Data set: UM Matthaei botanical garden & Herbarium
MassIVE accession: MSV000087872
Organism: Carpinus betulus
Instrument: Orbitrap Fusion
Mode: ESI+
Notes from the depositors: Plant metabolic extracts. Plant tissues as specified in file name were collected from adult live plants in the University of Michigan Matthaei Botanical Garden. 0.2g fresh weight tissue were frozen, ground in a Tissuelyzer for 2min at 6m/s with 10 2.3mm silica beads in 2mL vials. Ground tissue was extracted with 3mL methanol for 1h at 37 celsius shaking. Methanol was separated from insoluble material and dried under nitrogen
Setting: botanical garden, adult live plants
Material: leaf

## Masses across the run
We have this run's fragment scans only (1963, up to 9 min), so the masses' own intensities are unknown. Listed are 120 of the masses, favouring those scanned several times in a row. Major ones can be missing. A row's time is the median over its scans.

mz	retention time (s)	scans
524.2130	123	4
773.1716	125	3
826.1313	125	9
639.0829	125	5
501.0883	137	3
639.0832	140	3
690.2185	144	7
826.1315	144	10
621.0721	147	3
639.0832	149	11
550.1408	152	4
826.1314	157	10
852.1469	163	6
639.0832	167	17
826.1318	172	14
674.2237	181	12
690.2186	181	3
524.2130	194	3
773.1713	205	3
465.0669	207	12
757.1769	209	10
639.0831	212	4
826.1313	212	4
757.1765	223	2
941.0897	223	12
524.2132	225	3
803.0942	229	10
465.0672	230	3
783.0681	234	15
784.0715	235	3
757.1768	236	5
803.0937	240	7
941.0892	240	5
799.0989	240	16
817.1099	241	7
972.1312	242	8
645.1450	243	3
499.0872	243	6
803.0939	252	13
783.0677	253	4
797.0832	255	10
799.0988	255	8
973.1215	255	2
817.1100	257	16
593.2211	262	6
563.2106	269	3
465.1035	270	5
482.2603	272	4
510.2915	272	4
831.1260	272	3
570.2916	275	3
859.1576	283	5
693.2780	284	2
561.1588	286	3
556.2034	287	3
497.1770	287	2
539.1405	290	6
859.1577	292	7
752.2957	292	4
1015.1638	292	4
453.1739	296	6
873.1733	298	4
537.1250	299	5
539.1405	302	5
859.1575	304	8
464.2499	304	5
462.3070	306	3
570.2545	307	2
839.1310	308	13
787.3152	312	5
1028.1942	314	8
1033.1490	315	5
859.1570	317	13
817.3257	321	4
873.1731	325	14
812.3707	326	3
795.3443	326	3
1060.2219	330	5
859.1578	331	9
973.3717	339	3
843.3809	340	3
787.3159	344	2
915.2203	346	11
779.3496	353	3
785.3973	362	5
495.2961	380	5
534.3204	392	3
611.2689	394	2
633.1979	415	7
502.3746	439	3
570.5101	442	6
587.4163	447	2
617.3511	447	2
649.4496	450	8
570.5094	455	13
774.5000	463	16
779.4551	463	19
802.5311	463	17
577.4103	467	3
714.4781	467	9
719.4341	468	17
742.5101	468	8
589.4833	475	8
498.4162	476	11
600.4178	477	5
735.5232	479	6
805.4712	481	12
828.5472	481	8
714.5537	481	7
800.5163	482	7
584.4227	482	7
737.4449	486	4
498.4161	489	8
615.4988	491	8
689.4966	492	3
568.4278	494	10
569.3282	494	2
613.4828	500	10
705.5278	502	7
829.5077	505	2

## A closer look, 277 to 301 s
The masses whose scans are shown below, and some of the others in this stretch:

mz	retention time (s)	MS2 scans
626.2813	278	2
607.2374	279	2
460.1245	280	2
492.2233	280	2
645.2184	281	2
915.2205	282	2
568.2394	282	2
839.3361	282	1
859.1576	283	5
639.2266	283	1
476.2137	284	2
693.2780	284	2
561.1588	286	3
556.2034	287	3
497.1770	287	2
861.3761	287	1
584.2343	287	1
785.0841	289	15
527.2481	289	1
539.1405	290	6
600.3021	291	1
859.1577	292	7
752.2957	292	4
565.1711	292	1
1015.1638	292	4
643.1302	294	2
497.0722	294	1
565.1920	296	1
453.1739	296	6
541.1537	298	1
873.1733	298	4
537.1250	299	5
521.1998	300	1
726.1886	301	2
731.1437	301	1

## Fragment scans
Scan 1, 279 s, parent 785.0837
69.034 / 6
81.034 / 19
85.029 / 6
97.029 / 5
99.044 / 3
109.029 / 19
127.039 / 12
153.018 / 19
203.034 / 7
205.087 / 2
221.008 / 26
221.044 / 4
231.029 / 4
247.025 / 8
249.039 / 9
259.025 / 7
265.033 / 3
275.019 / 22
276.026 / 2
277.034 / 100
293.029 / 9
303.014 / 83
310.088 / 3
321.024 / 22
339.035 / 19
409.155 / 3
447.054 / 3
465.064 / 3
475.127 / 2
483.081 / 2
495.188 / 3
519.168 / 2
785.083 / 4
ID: C34H25O22+; most likely C34H24O22 as [M+H]+. No structure assigned.
Annotated peaks: 785.083: C34H25O22+ (precursor); 339.035: C14H11O10+; 321.024: C14H9O9+; 293.029: C13H9O8+; 277.034: C13H9O7+; 275.019: C13H7O7+; 259.025: C13H7O6+; 249.039: C12H9O6+; 247.025: C12H7O6+; 231.029: C12H7O5+; 203.034: C11H7O4+; 153.018: C7H5O4+; 109.029: C6H5O2+; 97.029: C5H5O2+; 85.029: C4H5O2+; 81.034: C5H5O+; 69.034: C4H5O+

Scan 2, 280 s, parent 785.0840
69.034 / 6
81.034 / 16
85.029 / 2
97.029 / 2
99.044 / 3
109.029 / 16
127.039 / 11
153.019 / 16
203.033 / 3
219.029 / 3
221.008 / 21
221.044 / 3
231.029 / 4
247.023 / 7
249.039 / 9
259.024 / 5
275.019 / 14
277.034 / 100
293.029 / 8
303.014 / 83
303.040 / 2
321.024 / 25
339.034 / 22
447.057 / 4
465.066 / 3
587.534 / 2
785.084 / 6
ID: C34H25O22+; most likely C34H24O22 as [M+H]+. No structure assigned.
Annotated peaks: 785.084: C34H25O22+ (precursor); 447.057: C20H15O12+; 339.034: C14H11O10+; 321.024: C14H9O9+; 293.029: C13H9O8+; 277.034: C13H9O7+; 275.019: C13H7O7+; 259.024: C13H7O6+; 249.039: C12H9O6+; 247.023: C12H7O6+; 153.019: C7H5O4+; 109.029: C6H5O2+; 81.034: C5H5O+; 69.034: C4H5O+

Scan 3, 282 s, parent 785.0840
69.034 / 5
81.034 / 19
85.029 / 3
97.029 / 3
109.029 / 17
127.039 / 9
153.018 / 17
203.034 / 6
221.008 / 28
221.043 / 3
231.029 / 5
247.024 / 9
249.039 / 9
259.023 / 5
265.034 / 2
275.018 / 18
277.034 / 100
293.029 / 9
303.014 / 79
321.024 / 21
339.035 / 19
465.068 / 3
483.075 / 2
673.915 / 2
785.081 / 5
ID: C34H25O22+; most likely C34H24O22 as [M+H]+. No structure assigned.
Annotated peaks: 785.081: C34H25O22+ (precursor); 339.035: C14H11O10+; 321.024: C14H9O9+; 293.029: C13H9O8+; 277.034: C13H9O7+; 275.018: C13H7O7+; 259.023: C13H7O6+; 249.039: C12H9O6+; 247.024: C12H7O6+; 231.029: C12H7O5+; 203.034: C11H7O4+; 153.018: C7H5O4+; 109.029: C6H5O2+; 81.034: C5H5O+; 69.034: C4H5O+

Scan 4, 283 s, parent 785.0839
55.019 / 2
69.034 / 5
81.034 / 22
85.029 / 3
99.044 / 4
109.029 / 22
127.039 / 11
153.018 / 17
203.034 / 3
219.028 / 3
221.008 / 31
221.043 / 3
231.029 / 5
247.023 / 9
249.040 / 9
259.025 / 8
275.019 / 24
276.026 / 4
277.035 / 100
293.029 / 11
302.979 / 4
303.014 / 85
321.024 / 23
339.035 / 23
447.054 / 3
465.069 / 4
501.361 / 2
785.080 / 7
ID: C34H25O22+; most likely C34H24O22 as [M+H]+. No structure assigned.
Annotated peaks: 785.080: C34H25O22+ (precursor); 339.035: C14H11O10+; 321.024: C14H9O9+; 293.029: C13H9O8+; 277.035: C13H9O7+; 275.019: C13H7O7+; 259.025: C13H7O6+; 249.040: C12H9O6+; 247.023: C12H7O6+; 231.029: C12H7O5+; 153.018: C7H5O4+; 109.029: C6H5O2+; 81.034: C5H5O+; 69.034: C4H5O+

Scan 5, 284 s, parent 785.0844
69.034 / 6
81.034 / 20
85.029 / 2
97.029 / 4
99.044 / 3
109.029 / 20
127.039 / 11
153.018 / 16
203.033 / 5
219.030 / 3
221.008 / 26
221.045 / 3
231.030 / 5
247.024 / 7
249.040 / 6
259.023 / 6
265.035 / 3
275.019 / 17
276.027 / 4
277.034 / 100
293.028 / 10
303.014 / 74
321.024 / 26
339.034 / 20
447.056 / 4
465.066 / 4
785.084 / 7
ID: C34H25O22+; most likely C34H24O22 as [M+H]+. No structure assigned.
Annotated peaks: 785.084: C34H25O22+ (precursor); 447.056: C20H15O12+; 339.034: C14H11O10+; 321.024: C14H9O9+; 293.028: C13H9O8+; 277.034: C13H9O7+; 275.019: C13H7O7+; 259.023: C13H7O6+; 249.040: C12H9O6+; 247.024: C12H7O6+; 231.030: C12H7O5+; 203.033: C11H7O4+; 153.018: C7H5O4+; 109.029: C6H5O2+; 81.034: C5H5O+; 69.034: C4H5O+

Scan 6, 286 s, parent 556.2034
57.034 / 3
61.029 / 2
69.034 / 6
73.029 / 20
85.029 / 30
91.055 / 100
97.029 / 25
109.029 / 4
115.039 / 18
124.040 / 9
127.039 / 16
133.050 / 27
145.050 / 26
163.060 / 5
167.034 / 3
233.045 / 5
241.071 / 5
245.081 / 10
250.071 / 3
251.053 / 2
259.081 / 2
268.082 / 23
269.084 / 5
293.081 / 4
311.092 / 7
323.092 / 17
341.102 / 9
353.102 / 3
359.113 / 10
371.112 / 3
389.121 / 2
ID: The ion is C25H34NO13+.
Annotated peaks: 359.113: C19H19O7+; 293.081: C18H13O4+; 268.082: C12H14NO6+; 245.081: C14H13O4+; 241.071: C11H13O6+; 233.045: C12H9O5+; 163.060: C6H11O5+; 145.050: C6H9O4+; 133.050: C5H9O4+; 115.039: C5H7O3+; 97.029: C5H5O2+; 91.055: C7H7+; 85.029: C4H5O2+; 73.029: C3H5O2+; 69.034: C4H5O+

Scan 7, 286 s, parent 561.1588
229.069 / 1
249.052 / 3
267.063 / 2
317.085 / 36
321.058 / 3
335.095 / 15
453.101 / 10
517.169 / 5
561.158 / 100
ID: C25H30NaO13+; most likely C25H30O13 as [M+Na]+. No structure assigned.
Annotated peaks: 561.158: C25H30NaO13+ (precursor); 517.169: C24H30NaO11+ loss of CO2; 453.101: C18H22NaO12+; 335.095: C11H20NaO10+; 321.058: C13H14NaO8+; 317.085: C11H18NaO9+; 267.063: C14H12NaO4+; 249.052: C14H10NaO3+
Ranked candidates for C25H30O13 [M+Na]+: O=C(OCc1ccccc1)c1c(O)cccc1OC1OC(COC2OCC(O)C(O)C2O)C(O)C(O)C1O (in silico): 0.15; O=C(OCc1ccccc1)c1c(O)cccc1OC1OC(COC2OCC(O)(CO)C2O)C(O)C(O)C1O: 0.08; not listed: 0.77

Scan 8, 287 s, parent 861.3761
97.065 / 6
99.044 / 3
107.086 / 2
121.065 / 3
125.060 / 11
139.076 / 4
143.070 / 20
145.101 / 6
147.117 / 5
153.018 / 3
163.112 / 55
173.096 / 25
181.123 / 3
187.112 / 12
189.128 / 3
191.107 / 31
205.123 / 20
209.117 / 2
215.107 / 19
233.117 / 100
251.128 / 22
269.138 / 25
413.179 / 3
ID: Ion formula probably C40H61O20+.
Annotated peaks: 269.138: C14H21O5+; 251.128: C14H19O4+; 233.117: C14H17O3+; 215.107: C14H15O2+; 205.123: C13H17O2+; 191.107: C12H15O2+; 187.112: C13H15O+; 173.096: C12H13O+; 163.112: C11H15O+; 147.117: C11H15+; 145.101: C11H13+; 143.070: C7H11O3+; 139.076: C8H11O2+; 125.060: C7H9O2+; 97.065: C6H9O+
Ranked candidates for C20H30O10 [2M+H]+: CC(C=CC(=O)O)=CC=CCC(OC1OC(CO)C(O)C(O)C1O)C(C)CC(=O)O: 0.16; not listed: 0.84

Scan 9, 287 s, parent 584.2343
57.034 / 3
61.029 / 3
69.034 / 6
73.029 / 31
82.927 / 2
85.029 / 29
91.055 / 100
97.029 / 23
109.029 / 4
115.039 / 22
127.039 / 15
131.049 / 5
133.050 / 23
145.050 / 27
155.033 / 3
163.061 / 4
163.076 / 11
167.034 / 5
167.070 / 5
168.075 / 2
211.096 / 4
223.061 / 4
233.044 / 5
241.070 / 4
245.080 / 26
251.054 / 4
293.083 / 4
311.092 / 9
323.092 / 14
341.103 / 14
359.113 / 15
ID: C27H38NO13+; most likely C27H34O13 as [M+NH4]+. No structure assigned.
Annotated peaks: 359.113: C19H19O7+; 311.092: C18H15O5+; 245.080: C14H13O4+; 233.044: C12H9O5+; 223.061: C11H11O5+; 211.096: C11H15O4+; 167.070: C9H11O3+; 167.034: C8H7O4+; 163.076: C10H11O2+; 163.061: C6H11O5+; 145.050: C6H9O4+; 133.050: C5H9O4+; 131.049: C9H7O+; 115.039: C5H7O3+; 109.029: C6H5O2+; 97.029: C5H5O2+; 91.055: C7H7+; 85.029: C4H5O2+; 73.029: C3H5O2+; 69.034: C4H5O+

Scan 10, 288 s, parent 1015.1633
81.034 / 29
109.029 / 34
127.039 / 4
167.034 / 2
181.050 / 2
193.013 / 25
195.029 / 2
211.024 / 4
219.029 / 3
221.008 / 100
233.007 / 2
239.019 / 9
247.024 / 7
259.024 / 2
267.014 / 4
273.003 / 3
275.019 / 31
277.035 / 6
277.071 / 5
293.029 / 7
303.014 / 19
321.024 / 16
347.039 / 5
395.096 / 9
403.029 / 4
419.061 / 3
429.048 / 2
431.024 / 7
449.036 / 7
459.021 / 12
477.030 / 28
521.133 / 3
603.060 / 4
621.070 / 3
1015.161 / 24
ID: By mass alone: 109.029 C6H5O2+, 81.034 C5H5O+. No formula scored well. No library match.

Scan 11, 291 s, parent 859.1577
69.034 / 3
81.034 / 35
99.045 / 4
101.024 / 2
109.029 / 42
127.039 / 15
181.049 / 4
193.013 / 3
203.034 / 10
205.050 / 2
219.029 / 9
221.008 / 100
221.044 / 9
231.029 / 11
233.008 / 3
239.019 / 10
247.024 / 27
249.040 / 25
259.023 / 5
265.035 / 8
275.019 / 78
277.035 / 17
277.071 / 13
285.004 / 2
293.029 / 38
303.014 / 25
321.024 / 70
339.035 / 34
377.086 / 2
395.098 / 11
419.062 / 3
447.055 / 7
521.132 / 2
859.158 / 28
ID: Ion formula probably C38H35O23+.
Annotated peaks: 859.158: C38H35O23+ (precursor); 447.055: C20H15O12+; 395.098: C18H19O10+; 339.035: C14H11O10+; 321.024: C14H9O9+; 293.029: C13H9O8+; 277.071: C14H13O6+; 277.035: C13H9O7+; 275.019: C13H7O7+; 265.035: C12H9O7+; 259.023: C13H7O6+; 249.040: C12H9O6+; 247.024: C12H7O6+; 239.019: C10H7O7+; 231.029: C12H7O5+; 221.044: C11H9O5+; 219.029: C11H7O5+; 203.034: C11H7O4+; 181.049: C9H9O4+; 109.029: C6H5O2+; 99.045: C5H7O2+; 81.034: C5H5O+

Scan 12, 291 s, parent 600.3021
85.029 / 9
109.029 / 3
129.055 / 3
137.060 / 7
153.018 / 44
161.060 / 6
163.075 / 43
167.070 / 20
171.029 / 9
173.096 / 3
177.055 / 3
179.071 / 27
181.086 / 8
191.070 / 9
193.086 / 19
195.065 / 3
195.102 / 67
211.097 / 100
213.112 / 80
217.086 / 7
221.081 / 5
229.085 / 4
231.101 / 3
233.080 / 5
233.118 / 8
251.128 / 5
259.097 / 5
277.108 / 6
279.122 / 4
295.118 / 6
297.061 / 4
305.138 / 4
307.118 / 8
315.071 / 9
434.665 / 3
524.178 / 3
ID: C29H46NO12+; most likely C29H42O12 as [M+NH4]+. No structure assigned.
Annotated peaks: 315.071: C13H15O9+; 307.118: C16H19O6+; 297.061: C13H13O8+; 295.118: C15H19O6+; 279.122: C15H19O5+; 277.108: C15H17O5+; 259.097: C15H15O4+; 251.128: C14H19O4+; 233.118: C14H17O3+; 233.080: C13H13O4+; 221.081: C12H13O4+; 217.086: C13H13O3+; 213.112: C11H17O4+; 211.097: C11H15O4+; 195.102: C11H15O3+; 193.086: C11H13O3+; 191.070: C11H11O3+; 181.086: C10H13O3+; 179.071: C10H11O3+; 171.029: C7H7O5+; 167.070: C9H11O3+; 163.075: C10H11O2+; 161.060: C10H9O2+; 153.018: C7H5O4+; 137.060: C8H9O2+; 85.029: C4H5O2+

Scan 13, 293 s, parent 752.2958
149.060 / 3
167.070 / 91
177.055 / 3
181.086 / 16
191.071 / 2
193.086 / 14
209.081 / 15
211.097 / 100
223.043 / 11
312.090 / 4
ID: Ion formula probably C36H50NO14S+.
Annotated peaks: 223.043: C11H11O3S+; 211.097: C11H15O4+; 209.081: C11H13O4+; 193.086: C11H13O3+; 181.086: C10H13O3+; 167.070: C9H11O3+

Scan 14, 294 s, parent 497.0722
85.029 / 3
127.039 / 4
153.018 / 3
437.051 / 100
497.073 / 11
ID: Ion formula probably C24H17O12+.
Annotated peaks: 497.073: C24H17O12+ (precursor); 437.051: C22H13O10+ loss of C2H4O2

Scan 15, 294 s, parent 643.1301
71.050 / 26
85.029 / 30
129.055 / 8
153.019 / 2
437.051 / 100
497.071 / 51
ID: Formula only (level 4): C30H26O16, [M+H]+.
Annotated peaks: 497.071: C24H17O12+; 437.051: C22H13O10+; 129.055: C6H9O3+; 85.029: C4H5O2+; 71.050: C4H7O+

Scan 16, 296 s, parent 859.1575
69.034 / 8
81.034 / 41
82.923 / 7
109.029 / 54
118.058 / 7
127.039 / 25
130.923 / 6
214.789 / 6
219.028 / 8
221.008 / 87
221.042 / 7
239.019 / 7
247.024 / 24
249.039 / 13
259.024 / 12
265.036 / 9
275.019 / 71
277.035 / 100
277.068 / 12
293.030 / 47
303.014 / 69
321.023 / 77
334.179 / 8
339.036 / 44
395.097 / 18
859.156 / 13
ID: Ion formula probably C38H35O23+.
Annotated peaks: 859.156: C38H35O23+ (precursor); 395.097: C18H19O10+; 339.036: C14H11O10+; 321.023: C14H9O9+; 293.030: C13H9O8+; 277.035: C13H9O7+; 275.019: C13H7O7+; 265.036: C12H9O7+; 259.024: C13H7O6+; 249.039: C12H9O6+; 247.024: C12H7O6+; 239.019: C10H7O7+; 219.028: C11H7O5+; 109.029: C6H5O2+; 81.034: C5H5O+; 69.034: C4H5O+

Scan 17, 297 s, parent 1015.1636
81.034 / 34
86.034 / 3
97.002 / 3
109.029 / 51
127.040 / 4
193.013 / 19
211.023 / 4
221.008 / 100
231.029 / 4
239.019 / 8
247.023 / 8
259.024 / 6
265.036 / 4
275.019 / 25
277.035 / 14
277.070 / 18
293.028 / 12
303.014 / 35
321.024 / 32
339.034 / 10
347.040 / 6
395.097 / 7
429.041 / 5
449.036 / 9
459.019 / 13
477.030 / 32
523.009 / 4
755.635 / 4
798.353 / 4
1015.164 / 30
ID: By mass alone: 109.029 C6H5O2+, 81.034 C5H5O+. No formula scored well. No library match.

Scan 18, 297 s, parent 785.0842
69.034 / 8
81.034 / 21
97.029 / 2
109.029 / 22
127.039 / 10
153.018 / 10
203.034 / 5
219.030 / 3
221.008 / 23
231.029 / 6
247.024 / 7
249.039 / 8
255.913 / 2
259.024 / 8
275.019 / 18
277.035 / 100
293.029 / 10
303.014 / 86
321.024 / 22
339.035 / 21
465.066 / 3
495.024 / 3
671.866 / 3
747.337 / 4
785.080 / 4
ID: C34H25O22+; most likely C34H24O22 as [M+H]+. No structure assigned.
Annotated peaks: 785.080: C34H25O22+ (precursor); 339.035: C14H11O10+; 321.024: C14H9O9+; 293.029: C13H9O8+; 277.035: C13H9O7+; 275.019: C13H7O7+; 259.024: C13H7O6+; 249.039: C12H9O6+; 247.024: C12H7O6+; 231.029: C12H7O5+; 203.034: C11H7O4+; 153.018: C7H5O4+; 109.029: C6H5O2+; 81.034: C5H5O+; 69.034: C4H5O+

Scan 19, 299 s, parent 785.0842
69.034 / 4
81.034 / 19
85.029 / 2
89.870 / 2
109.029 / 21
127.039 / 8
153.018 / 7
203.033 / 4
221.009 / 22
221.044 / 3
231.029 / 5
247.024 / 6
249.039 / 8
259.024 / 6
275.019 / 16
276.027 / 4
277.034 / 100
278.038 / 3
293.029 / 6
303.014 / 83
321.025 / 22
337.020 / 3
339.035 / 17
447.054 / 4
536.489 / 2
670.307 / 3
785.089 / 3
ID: C34H25O22+; most likely C34H24O22 as [M+H]+. No structure assigned.
Annotated peaks: 785.089: C34H25O22+ (precursor); 339.035: C14H11O10+; 321.025: C14H9O9+; 293.029: C13H9O8+; 277.034: C13H9O7+; 275.019: C13H7O7+; 259.024: C13H7O6+; 249.039: C12H9O6+; 247.024: C12H7O6+; 231.029: C12H7O5+; 153.018: C7H5O4+; 109.029: C6H5O2+; 81.034: C5H5O+; 69.034: C4H5O+

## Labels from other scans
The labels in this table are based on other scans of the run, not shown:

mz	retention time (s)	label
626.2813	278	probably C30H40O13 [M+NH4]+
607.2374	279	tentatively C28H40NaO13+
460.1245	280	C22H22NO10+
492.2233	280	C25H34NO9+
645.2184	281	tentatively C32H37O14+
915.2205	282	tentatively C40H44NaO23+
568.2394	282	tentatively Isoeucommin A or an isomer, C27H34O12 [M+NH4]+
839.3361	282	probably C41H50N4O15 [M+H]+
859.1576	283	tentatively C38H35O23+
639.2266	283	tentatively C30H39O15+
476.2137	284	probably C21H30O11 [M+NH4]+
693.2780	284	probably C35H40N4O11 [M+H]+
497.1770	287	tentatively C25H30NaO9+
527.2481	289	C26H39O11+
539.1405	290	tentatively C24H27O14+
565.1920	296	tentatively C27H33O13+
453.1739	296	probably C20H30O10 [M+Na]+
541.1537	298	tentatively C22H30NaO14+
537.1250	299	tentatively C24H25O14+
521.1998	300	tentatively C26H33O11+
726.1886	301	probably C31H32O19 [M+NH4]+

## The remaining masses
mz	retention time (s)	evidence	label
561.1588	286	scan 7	probably C25H30O13 [M+Na]+
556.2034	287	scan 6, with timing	probably [M+NH4]+ of the molecule that gives 561.1588 (C25H30O13)
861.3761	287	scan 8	tentatively C40H61O20+
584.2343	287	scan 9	probably C27H34O13 [M+NH4]+
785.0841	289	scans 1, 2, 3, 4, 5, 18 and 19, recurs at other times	probably C34H24O22 [M+H]+ (perhaps background, or a peak's tail)
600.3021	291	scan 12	probably C29H42O12 [M+NH4]+
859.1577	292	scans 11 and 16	tentatively C38H35O23+
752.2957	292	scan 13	tentatively C36H50NO14S+
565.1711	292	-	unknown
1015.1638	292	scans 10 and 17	unknown
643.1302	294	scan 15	probably C30H26O16 [M+H]+
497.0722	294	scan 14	tentatively C24H17O12+
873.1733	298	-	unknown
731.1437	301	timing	probably [M+Na]+ of the molecule that gives 726.1886 (C31H32O19)

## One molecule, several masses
- At 286 s, 2 masses probably come from one molecule, C25H30O13: 561.1588 [M+Na]+ and 556.2034 [M+NH4]+.
- At 301 s, 2 masses probably come from one molecule, C31H32O19: 726.1886 [M+NH4]+ and 731.1437 [M+Na]+.